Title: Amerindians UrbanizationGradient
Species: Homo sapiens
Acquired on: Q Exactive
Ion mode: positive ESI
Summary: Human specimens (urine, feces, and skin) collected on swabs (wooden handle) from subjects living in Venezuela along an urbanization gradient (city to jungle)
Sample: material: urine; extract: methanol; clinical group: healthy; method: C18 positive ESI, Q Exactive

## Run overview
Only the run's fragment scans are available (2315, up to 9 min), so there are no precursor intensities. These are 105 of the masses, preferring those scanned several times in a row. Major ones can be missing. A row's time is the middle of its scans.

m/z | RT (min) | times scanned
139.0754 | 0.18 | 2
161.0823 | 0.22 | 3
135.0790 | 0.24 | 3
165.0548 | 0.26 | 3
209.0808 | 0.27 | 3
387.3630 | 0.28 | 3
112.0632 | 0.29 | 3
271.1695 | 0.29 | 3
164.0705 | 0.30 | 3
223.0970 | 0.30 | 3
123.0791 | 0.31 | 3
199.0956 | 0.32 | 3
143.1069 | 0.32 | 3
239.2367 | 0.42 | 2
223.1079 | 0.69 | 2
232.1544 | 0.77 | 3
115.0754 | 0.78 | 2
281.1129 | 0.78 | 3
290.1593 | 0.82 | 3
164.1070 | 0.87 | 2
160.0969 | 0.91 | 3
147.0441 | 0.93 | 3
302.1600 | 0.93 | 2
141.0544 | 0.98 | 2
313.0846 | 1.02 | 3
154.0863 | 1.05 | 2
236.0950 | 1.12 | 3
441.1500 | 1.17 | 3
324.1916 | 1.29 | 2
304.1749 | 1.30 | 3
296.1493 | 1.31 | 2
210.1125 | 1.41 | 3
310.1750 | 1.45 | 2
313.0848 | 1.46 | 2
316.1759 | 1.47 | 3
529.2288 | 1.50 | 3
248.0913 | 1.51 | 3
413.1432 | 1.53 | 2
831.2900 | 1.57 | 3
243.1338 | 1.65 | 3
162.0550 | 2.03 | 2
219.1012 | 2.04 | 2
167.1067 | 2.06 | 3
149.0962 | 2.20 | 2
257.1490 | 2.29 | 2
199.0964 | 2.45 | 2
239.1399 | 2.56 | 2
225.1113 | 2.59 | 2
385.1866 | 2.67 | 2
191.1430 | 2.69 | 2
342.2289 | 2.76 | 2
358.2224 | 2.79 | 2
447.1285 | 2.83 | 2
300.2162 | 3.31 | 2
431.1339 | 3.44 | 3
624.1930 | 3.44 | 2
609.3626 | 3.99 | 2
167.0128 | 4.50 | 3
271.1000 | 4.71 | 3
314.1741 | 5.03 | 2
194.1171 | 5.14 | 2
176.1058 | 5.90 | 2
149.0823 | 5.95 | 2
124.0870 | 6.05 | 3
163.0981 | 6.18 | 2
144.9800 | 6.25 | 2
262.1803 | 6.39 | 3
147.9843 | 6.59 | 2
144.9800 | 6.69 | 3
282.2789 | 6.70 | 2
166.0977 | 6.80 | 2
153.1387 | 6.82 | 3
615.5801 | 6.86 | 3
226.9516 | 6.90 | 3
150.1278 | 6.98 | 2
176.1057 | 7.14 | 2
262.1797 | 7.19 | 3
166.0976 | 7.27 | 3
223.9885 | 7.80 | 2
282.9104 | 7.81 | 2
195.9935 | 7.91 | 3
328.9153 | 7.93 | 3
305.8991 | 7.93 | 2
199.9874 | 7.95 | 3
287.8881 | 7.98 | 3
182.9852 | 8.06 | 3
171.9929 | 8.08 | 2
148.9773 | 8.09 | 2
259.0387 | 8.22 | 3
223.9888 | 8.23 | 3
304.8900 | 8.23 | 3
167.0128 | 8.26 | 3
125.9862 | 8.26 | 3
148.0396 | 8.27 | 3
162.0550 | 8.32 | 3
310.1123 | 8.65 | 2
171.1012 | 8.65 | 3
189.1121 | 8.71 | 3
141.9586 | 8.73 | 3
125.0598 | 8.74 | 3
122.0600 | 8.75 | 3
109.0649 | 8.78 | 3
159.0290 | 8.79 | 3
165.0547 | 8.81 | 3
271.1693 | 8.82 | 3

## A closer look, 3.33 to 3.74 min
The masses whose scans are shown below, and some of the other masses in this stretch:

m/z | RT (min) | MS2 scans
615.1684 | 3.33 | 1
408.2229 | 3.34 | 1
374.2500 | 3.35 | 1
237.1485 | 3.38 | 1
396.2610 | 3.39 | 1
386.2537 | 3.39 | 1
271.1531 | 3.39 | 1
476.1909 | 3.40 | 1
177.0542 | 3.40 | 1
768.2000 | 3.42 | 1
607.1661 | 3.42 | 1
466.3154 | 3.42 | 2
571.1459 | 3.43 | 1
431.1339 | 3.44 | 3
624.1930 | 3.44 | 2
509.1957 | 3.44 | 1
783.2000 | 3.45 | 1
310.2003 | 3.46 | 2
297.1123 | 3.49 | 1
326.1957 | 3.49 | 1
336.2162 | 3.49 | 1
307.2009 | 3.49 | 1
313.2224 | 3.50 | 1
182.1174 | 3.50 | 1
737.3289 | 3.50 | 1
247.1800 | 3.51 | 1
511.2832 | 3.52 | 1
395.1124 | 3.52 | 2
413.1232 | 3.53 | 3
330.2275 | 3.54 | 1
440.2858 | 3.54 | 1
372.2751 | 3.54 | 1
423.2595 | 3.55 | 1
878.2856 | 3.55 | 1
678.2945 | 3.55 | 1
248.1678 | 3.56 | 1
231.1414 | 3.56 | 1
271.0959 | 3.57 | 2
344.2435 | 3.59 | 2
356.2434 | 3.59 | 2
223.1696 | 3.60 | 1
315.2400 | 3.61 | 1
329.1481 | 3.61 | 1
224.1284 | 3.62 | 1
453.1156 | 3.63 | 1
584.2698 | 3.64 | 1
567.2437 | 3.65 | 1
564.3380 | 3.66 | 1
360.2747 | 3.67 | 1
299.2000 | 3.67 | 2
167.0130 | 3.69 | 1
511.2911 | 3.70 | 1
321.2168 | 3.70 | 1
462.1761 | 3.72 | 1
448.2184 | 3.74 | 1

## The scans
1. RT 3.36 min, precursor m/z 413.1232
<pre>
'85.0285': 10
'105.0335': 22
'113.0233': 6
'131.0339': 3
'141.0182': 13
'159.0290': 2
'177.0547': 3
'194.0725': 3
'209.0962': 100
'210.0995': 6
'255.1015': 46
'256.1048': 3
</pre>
[M+H-H2O]+ of C22H22O9; a weak lead is Ketoprofen glucuronide, CC(C(=O)OC1OC(C(=O)O)C(O)C(O)C1O)c1cccc(C(=O)c2ccccc2)c1 or something close to it. Confidence 0.51. Class: Benzene and substituted derivatives.
Fragment ions: 255.1015 C16H15O3+; 209.0962 C15H13O+; 141.0182 C6H5O4+; 113.0233 C5H5O3+; 105.0335 C7H5O+; 85.0285 C4H5O2+

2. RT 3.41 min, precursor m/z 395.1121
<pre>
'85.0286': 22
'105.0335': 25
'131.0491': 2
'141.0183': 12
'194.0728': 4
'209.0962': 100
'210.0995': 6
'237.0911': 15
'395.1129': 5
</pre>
[M+H-2H2O]+ of C22H22O9; a weak lead is Ketoprofen glucuronide, CC(C(=O)OC1OC(C(=O)O)C(O)C(O)C1O)c1cccc(C(=O)c2ccccc2)c1 or something close to it. Confidence 0.52. Class: Benzene and substituted derivatives.
Possible structures (probability): 0.37 Ketoprofen glucuronide, CC(C(=O)OC1OC(C(=O)O)C(O)C(O)C1O)c1cccc(C(=O)c2ccccc2)c1 as [M+H-2H2O]+; 0.11 CC(C(=O)OCC(O)C1OC(=O)C(O)=C1O)c1cccc(C(=O)c2ccccc2)c1 as [M+H-H2O]+; 0.52 something else
Fragment ions: 395.1129 precursor; 237.0911 C16H13O2+; 209.0962 C15H13O+; 141.0183 C6H5O4+; 105.0335 C7H5O+; 85.0286 C4H5O2+

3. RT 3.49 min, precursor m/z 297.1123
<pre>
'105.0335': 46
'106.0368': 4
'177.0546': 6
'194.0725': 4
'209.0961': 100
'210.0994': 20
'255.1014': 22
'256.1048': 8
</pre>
Composition C18H17O4+; not identified further. Confidence 1.00.
Fragment ions: 255.1014 C16H15O3+; 209.0961 C15H13O+; 177.0546 C10H9O3+; 105.0335 C7H5O+

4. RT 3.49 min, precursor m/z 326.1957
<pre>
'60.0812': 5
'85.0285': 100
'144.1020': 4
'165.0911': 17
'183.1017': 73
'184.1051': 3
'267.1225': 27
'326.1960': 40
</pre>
CAR 10:3;O, C17H27NO5, [M+H]+; acylcarnitine by its class-specific fragments.
Fragment ions: 326.1960 precursor; 267.1225 C14H19O5+; 183.1017 C10H15O3+; 165.0911 C10H13O2+; 85.0285 C4H5O2+; 60.0812 C3H10N+

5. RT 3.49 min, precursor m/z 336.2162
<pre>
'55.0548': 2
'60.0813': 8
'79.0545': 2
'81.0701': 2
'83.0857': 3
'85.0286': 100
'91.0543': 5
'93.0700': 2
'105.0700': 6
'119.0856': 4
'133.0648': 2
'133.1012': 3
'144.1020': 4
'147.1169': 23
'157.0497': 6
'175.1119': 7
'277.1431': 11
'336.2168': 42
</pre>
Composition C19H30NO4+; not identified further. Confidence 1.00.
Fragment ions: 336.2168 precursor; 277.1431 C16H21O4+; 175.1119 C12H15O+; 157.0497 C7H9O4+; 147.1169 C11H15+; 119.0856 C9H11+; 105.0700 C8H9+; 91.0543 C7H7+; 85.0286 C4H5O2+; 60.0813 C3H10N+

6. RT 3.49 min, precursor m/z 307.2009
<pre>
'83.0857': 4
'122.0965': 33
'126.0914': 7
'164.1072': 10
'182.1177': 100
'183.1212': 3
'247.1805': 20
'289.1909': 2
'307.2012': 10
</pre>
Best ion formula, uncertain: C17H27N2O3+. Confidence 0.51.
Fragment ions: 307.2012 precursor; 247.1805 C15H23N2O+; 182.1177 C10H16NO2+; 164.1072 C10H14NO+; 126.0914 C7H12NO+; 122.0965 C8H12N+

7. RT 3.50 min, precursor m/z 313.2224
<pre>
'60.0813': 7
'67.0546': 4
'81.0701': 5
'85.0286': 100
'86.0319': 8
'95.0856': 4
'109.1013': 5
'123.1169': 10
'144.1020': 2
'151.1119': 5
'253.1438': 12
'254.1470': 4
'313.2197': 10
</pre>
By mass alone: 109.1013 C8H13+, 85.0286 C4H5O2+, 81.0701 C6H9+, 60.0813 C3H10N+. No confident formula. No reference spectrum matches.

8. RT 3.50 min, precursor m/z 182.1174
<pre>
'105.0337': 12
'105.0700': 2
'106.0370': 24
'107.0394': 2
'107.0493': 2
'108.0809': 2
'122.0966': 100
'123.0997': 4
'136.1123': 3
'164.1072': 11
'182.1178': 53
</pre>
Composition C10H16NO2+; not identified further. Confidence 1.00.
Fragment ions: 182.1178 precursor; 164.1072 C10H14NO+; 122.0966 C8H12N+; 105.0337 C7H5O+

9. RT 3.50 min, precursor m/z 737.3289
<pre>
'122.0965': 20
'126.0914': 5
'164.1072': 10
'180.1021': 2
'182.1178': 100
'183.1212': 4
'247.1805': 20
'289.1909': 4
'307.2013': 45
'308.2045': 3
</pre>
By mass alone: 164.1072 C10H14NO+, 122.0965 C8H12N+. No confident formula. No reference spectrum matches.

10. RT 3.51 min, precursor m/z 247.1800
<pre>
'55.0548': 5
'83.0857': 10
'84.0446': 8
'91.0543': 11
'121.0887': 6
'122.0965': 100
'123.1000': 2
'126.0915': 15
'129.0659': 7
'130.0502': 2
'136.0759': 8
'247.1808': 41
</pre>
Composition C15H23N2O+; not identified further. Confidence 0.98.
Fragment ions: 247.1808 precursor; 136.0759 C8H10NO+; 126.0915 C7H12NO+; 122.0965 C8H12N+; 91.0543 C7H7+; 84.0446 C4H6NO+; 83.0857 C6H11+; 55.0548 C4H7+

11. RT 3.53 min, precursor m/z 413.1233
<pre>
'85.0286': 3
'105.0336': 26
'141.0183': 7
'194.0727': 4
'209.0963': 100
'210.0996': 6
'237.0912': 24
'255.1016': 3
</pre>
[M+H-H2O]+ of C22H22O9; a weak lead is Ketoprofen glucuronide, CC(C(=O)OC1OC(C(=O)O)C(O)C(O)C1O)c1cccc(C(=O)c2ccccc2)c1 or something close to it. Confidence 0.53. Class: Benzene and substituted derivatives.
Fragment ions: 237.0912 C16H13O2+; 209.0963 C15H13O+; 141.0183 C6H5O4+; 105.0336 C7H5O+

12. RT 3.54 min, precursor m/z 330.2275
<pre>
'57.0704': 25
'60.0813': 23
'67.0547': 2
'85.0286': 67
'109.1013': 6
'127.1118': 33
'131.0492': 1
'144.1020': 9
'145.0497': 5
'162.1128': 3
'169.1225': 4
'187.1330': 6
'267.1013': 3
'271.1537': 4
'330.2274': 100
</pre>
[M+H]+ of CAR 10:1;O, C17H31NO5 (rule-based lipid annotation).
Fragment ions: 330.2274 precursor; 271.1537 C14H23O5+; 187.1330 C10H19O3+; 169.1225 C10H17O2+; 145.0497 C6H9O4+; 144.1020 C7H14NO2+; 127.1118 C8H15O+; 109.1013 C8H13+; 85.0286 C4H5O2+; 60.0813 C3H10N+; 57.0704 C4H9+

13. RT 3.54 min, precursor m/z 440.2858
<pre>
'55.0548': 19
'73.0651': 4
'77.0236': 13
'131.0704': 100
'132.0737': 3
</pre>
Best ion formula, uncertain: C20H42NO9+. Confidence 0.70.
Fragment ions: 131.0704 C6H11O3+; 77.0236 C2H5O3+; 55.0548 C4H7+

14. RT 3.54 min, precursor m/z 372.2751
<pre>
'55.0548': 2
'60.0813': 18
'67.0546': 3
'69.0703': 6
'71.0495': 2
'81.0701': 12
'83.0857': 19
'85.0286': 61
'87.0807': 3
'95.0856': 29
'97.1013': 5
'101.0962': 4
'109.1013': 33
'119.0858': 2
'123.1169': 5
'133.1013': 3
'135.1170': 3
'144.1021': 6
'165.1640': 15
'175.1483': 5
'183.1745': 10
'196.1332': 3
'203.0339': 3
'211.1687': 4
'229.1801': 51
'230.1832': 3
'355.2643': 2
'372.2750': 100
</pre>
Fragments are those of a acylcarnitine. Mass fits CAR 13:1;O, C20H37NO5, as [M+H]+.
Fragment ions: 372.2750 precursor; 229.1801 C13H25O3+; 211.1687 C13H23O2+; 196.1332 C11H18NO2+; 183.1745 C12H23O+; 175.1483 C13H19+; 165.1640 C12H21+; 144.1021 C7H14NO2+; 135.1170 C10H15+; 133.1013 C10H13+; 123.1169 C9H15+; 109.1013 C8H13+; 101.0962 C6H13O+; 97.1013 C7H13+; 95.0856 C7H11+; 87.0807 C5H11O+; 85.0286 C4H5O2+; 83.0857 C6H11+; 81.0701 C6H9+; 69.0703 C5H9+; 67.0546 C5H7+; 60.0813 C3H10N+

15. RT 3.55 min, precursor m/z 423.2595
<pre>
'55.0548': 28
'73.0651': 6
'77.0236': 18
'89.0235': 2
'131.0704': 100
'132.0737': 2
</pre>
Candidate ion formulas, none certain: C20H39O9+ 0.62; C21H35N4O5+ 0.30. The first would be C20H38O9 as [M+H]+. Assuming C20H39O9+: fragment formulas: 131.0704 C6H11O3+, 77.0236 C2H5O3+, 73.0651 C4H9O+, 55.0548 C4H7+. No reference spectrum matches.

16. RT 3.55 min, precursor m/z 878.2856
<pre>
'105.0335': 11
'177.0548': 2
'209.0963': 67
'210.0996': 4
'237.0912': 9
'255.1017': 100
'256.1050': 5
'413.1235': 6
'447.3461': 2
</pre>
Appears at about the same time as scan 2, and the two masses fit one molecule, C22H22O9, as [M+H-2H2O]+ there and [2M+NH4]+ here. Likely Ketoprofen glucuronide, CC(C(=O)OC1OC(C(=O)O)C(O)C(O)C1O)c1cccc(C(=O)c2ccccc2)c1 or a close isomer (C22H22O9, [2M+NH4]+). Confidence 0.70. Class: Benzene and substituted derivatives. This ion alone may not settle the call.
Fragment ions: 413.1235 C22H21O8+; 255.1017 C16H15O3+; 237.0912 C16H13O2+; 209.0963 C15H13O+; 105.0335 C7H5O+

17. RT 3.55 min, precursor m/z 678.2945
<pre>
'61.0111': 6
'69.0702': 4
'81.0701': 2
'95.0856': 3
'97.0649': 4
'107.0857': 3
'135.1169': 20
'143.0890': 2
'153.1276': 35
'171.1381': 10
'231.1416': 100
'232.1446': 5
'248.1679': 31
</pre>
By mass alone: 171.1381 C10H19O2+, 153.1276 C10H17O+, 135.1169 C10H15+. Candidate ion formulas, none certain: C34H48NO11S+ 0.18. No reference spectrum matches.

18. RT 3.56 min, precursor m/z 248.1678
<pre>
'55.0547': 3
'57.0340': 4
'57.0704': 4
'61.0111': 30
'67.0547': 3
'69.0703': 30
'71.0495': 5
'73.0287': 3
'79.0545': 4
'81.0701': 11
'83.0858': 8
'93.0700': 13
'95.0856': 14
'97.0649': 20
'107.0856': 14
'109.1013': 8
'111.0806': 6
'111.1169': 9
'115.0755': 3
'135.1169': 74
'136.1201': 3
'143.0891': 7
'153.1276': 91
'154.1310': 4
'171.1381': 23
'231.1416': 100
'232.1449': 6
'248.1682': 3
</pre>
Composition C12H26NO2S+; not identified further. Confidence 0.98.
Fragment ions: 248.1682 precursor; 231.1416 C12H23O2S+; 171.1381 C10H19O2+; 153.1276 C10H17O+; 143.0891 C8H15S+; 135.1169 C10H15+; 111.1169 C8H15+; 111.0806 C7H11O+; 109.1013 C8H13+; 107.0856 C8H11+; 97.0649 C6H9O+; 95.0856 C7H11+; 93.0700 C7H9+; 83.0858 C6H11+; 81.0701 C6H9+; 71.0495 C4H7O+; 69.0703 C5H9+; 61.0111 C2H5S+; 57.0704 C4H9+

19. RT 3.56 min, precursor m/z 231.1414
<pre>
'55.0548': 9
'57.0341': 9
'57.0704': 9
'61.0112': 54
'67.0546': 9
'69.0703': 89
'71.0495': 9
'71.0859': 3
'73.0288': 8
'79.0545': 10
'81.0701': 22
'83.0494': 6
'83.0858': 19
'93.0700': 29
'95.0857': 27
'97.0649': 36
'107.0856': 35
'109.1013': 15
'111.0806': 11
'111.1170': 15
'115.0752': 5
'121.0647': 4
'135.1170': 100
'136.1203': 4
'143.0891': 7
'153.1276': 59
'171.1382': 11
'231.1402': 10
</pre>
Composition C12H23O2S+; not identified further. Confidence 0.99.
Fragment ions: 231.1402 precursor; 171.1382 C10H19O2+; 153.1276 C10H17O+; 143.0891 C8H15S+; 135.1170 C10H15+; 115.0752 C6H11O2+; 111.1170 C8H15+; 111.0806 C7H11O+; 109.1013 C8H13+; 107.0856 C8H11+; 97.0649 C6H9O+; 95.0857 C7H11+; 93.0700 C7H9+; 83.0858 C6H11+; 83.0494 C5H7O+; 81.0701 C6H9+; 79.0545 C6H7+; 73.0288 C3H5O2+; 71.0495 C4H7O+; 69.0703 C5H9+; 67.0546 C5H7+; 61.0112 C2H5S+; 57.0704 C4H9+; 57.0341 C3H5O+; 55.0548 C4H7+

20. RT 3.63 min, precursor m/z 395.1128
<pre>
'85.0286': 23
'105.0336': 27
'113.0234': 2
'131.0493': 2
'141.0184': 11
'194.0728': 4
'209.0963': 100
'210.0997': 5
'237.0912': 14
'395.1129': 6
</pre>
Appears at about the same time as scan 16, and the two masses fit one molecule, C22H22O9, as [2M+NH4]+ there and [M+H-2H2O]+ here. [M+H-2H2O]+ of C22H22O9; a weak lead is Ketoprofen glucuronide, CC(C(=O)OC1OC(C(=O)O)C(O)C(O)C1O)c1cccc(C(=O)c2ccccc2)c1 or something close to it. Confidence 0.52. Class: Benzene and substituted derivatives.
Possible structures (probability): 0.37 Ketoprofen glucuronide, CC(C(=O)OC1OC(C(=O)O)C(O)C(O)C1O)c1cccc(C(=O)c2ccccc2)c1 as [M+H-2H2O]+; 0.11 CC(C(=O)OCC(O)C1OC(=O)C(O)=C1O)c1cccc(C(=O)c2ccccc2)c1 as [M+H-H2O]+; 0.52 something else
Fragment ions: 395.1129 precursor; 237.0912 C16H13O2+; 209.0963 C15H13O+; 141.0184 C6H5O4+; 105.0336 C7H5O+; 85.0286 C4H5O2+

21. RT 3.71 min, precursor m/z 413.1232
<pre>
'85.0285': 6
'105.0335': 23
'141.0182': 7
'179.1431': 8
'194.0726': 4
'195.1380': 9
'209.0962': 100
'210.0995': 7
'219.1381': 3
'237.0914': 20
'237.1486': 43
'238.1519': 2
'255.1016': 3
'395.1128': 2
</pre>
[M+H-H2O]+ of C22H22O9; a weak lead is Ketoprofen glucuronide, CC(C(=O)OC1OC(C(=O)O)C(O)C(O)C1O)c1cccc(C(=O)c2ccccc2)c1 or something close to it. Confidence 0.50.
Fragment ions: 237.0914 C16H13O2+; 209.0962 C15H13O+; 141.0182 C6H5O4+; 105.0335 C7H5O+; 85.0285 C4H5O2+

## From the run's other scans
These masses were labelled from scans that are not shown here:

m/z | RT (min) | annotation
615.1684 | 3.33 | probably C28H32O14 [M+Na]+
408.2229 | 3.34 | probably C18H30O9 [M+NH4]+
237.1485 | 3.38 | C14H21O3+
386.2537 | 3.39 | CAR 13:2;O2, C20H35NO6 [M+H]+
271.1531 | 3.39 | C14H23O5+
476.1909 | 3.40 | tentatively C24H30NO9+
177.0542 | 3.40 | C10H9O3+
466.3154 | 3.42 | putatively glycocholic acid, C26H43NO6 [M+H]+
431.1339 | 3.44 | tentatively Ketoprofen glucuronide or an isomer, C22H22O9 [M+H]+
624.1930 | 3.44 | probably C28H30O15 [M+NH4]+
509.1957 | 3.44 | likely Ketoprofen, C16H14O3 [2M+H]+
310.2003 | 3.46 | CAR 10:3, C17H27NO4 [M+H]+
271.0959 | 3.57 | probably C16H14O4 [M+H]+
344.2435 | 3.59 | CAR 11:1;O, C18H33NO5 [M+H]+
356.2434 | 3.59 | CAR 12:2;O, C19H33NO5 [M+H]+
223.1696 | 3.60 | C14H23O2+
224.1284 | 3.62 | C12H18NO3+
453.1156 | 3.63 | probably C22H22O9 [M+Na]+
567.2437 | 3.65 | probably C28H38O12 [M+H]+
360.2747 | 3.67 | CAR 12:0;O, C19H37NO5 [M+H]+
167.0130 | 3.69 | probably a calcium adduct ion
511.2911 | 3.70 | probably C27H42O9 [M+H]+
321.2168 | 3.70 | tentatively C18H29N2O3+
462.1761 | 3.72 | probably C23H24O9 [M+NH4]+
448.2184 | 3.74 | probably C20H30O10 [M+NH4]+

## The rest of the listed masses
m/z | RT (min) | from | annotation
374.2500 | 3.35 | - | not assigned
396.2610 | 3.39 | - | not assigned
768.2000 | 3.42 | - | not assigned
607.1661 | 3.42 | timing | probably [M+H]+ of the molecule that gives 624.1930 (C28H30O15)
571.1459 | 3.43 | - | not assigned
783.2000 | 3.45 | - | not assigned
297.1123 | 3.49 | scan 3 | C18H17O4+
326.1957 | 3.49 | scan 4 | CAR 10:3;O, C17H27NO5 [M+H]+
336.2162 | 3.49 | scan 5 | C19H30NO4+
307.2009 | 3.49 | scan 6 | tentatively C17H27N2O3+
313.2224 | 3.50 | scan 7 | not assigned
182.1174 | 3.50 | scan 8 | C10H16NO2+
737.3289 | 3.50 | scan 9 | not assigned
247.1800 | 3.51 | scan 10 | C15H23N2O+
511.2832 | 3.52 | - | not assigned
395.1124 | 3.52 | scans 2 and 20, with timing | probably [M+H-2H2O]+ of the molecule that gives 878.2856 (likely Ketoprofen glucuronide or an isomer)
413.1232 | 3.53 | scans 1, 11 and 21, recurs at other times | tentatively Ketoprofen glucuronide or an isomer, C22H22O9 [M+H-H2O]+ (perhaps background, or a peak's tail)
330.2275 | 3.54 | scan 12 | CAR 10:1;O, C17H31NO5 [M+H]+
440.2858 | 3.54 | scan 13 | tentatively C20H42NO9+
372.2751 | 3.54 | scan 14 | CAR 13:1;O, C20H37NO5 [M+H]+
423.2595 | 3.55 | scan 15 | not assigned
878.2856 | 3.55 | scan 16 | likely Ketoprofen glucuronide or an isomer, C22H22O9 [2M+NH4]+
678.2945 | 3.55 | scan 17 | not assigned
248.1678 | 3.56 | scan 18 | C12H26NO2S+
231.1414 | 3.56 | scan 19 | C12H23O2S+
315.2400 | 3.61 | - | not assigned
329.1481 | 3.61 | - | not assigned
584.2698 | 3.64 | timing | probably [M+NH4]+ of the molecule that gives 567.2437 (C28H38O12)
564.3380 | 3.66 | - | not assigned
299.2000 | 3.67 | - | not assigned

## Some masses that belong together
- At 3.44 min, 2 masses probably come from one molecule, C28H30O15: 624.1930 [M+NH4]+ and 607.1661 [M+H]+.
- At 3.55 min, 2 masses probably come from one molecule, likely Ketoprofen glucuronide or an isomer (C22H22O9): 878.2856 [2M+NH4]+ and 395.1124 [M+H-2H2O]+.
- At 3.65 min, 2 masses probably come from one molecule, C28H38O12: 567.2437 [M+H]+ and 584.2698 [M+NH4]+.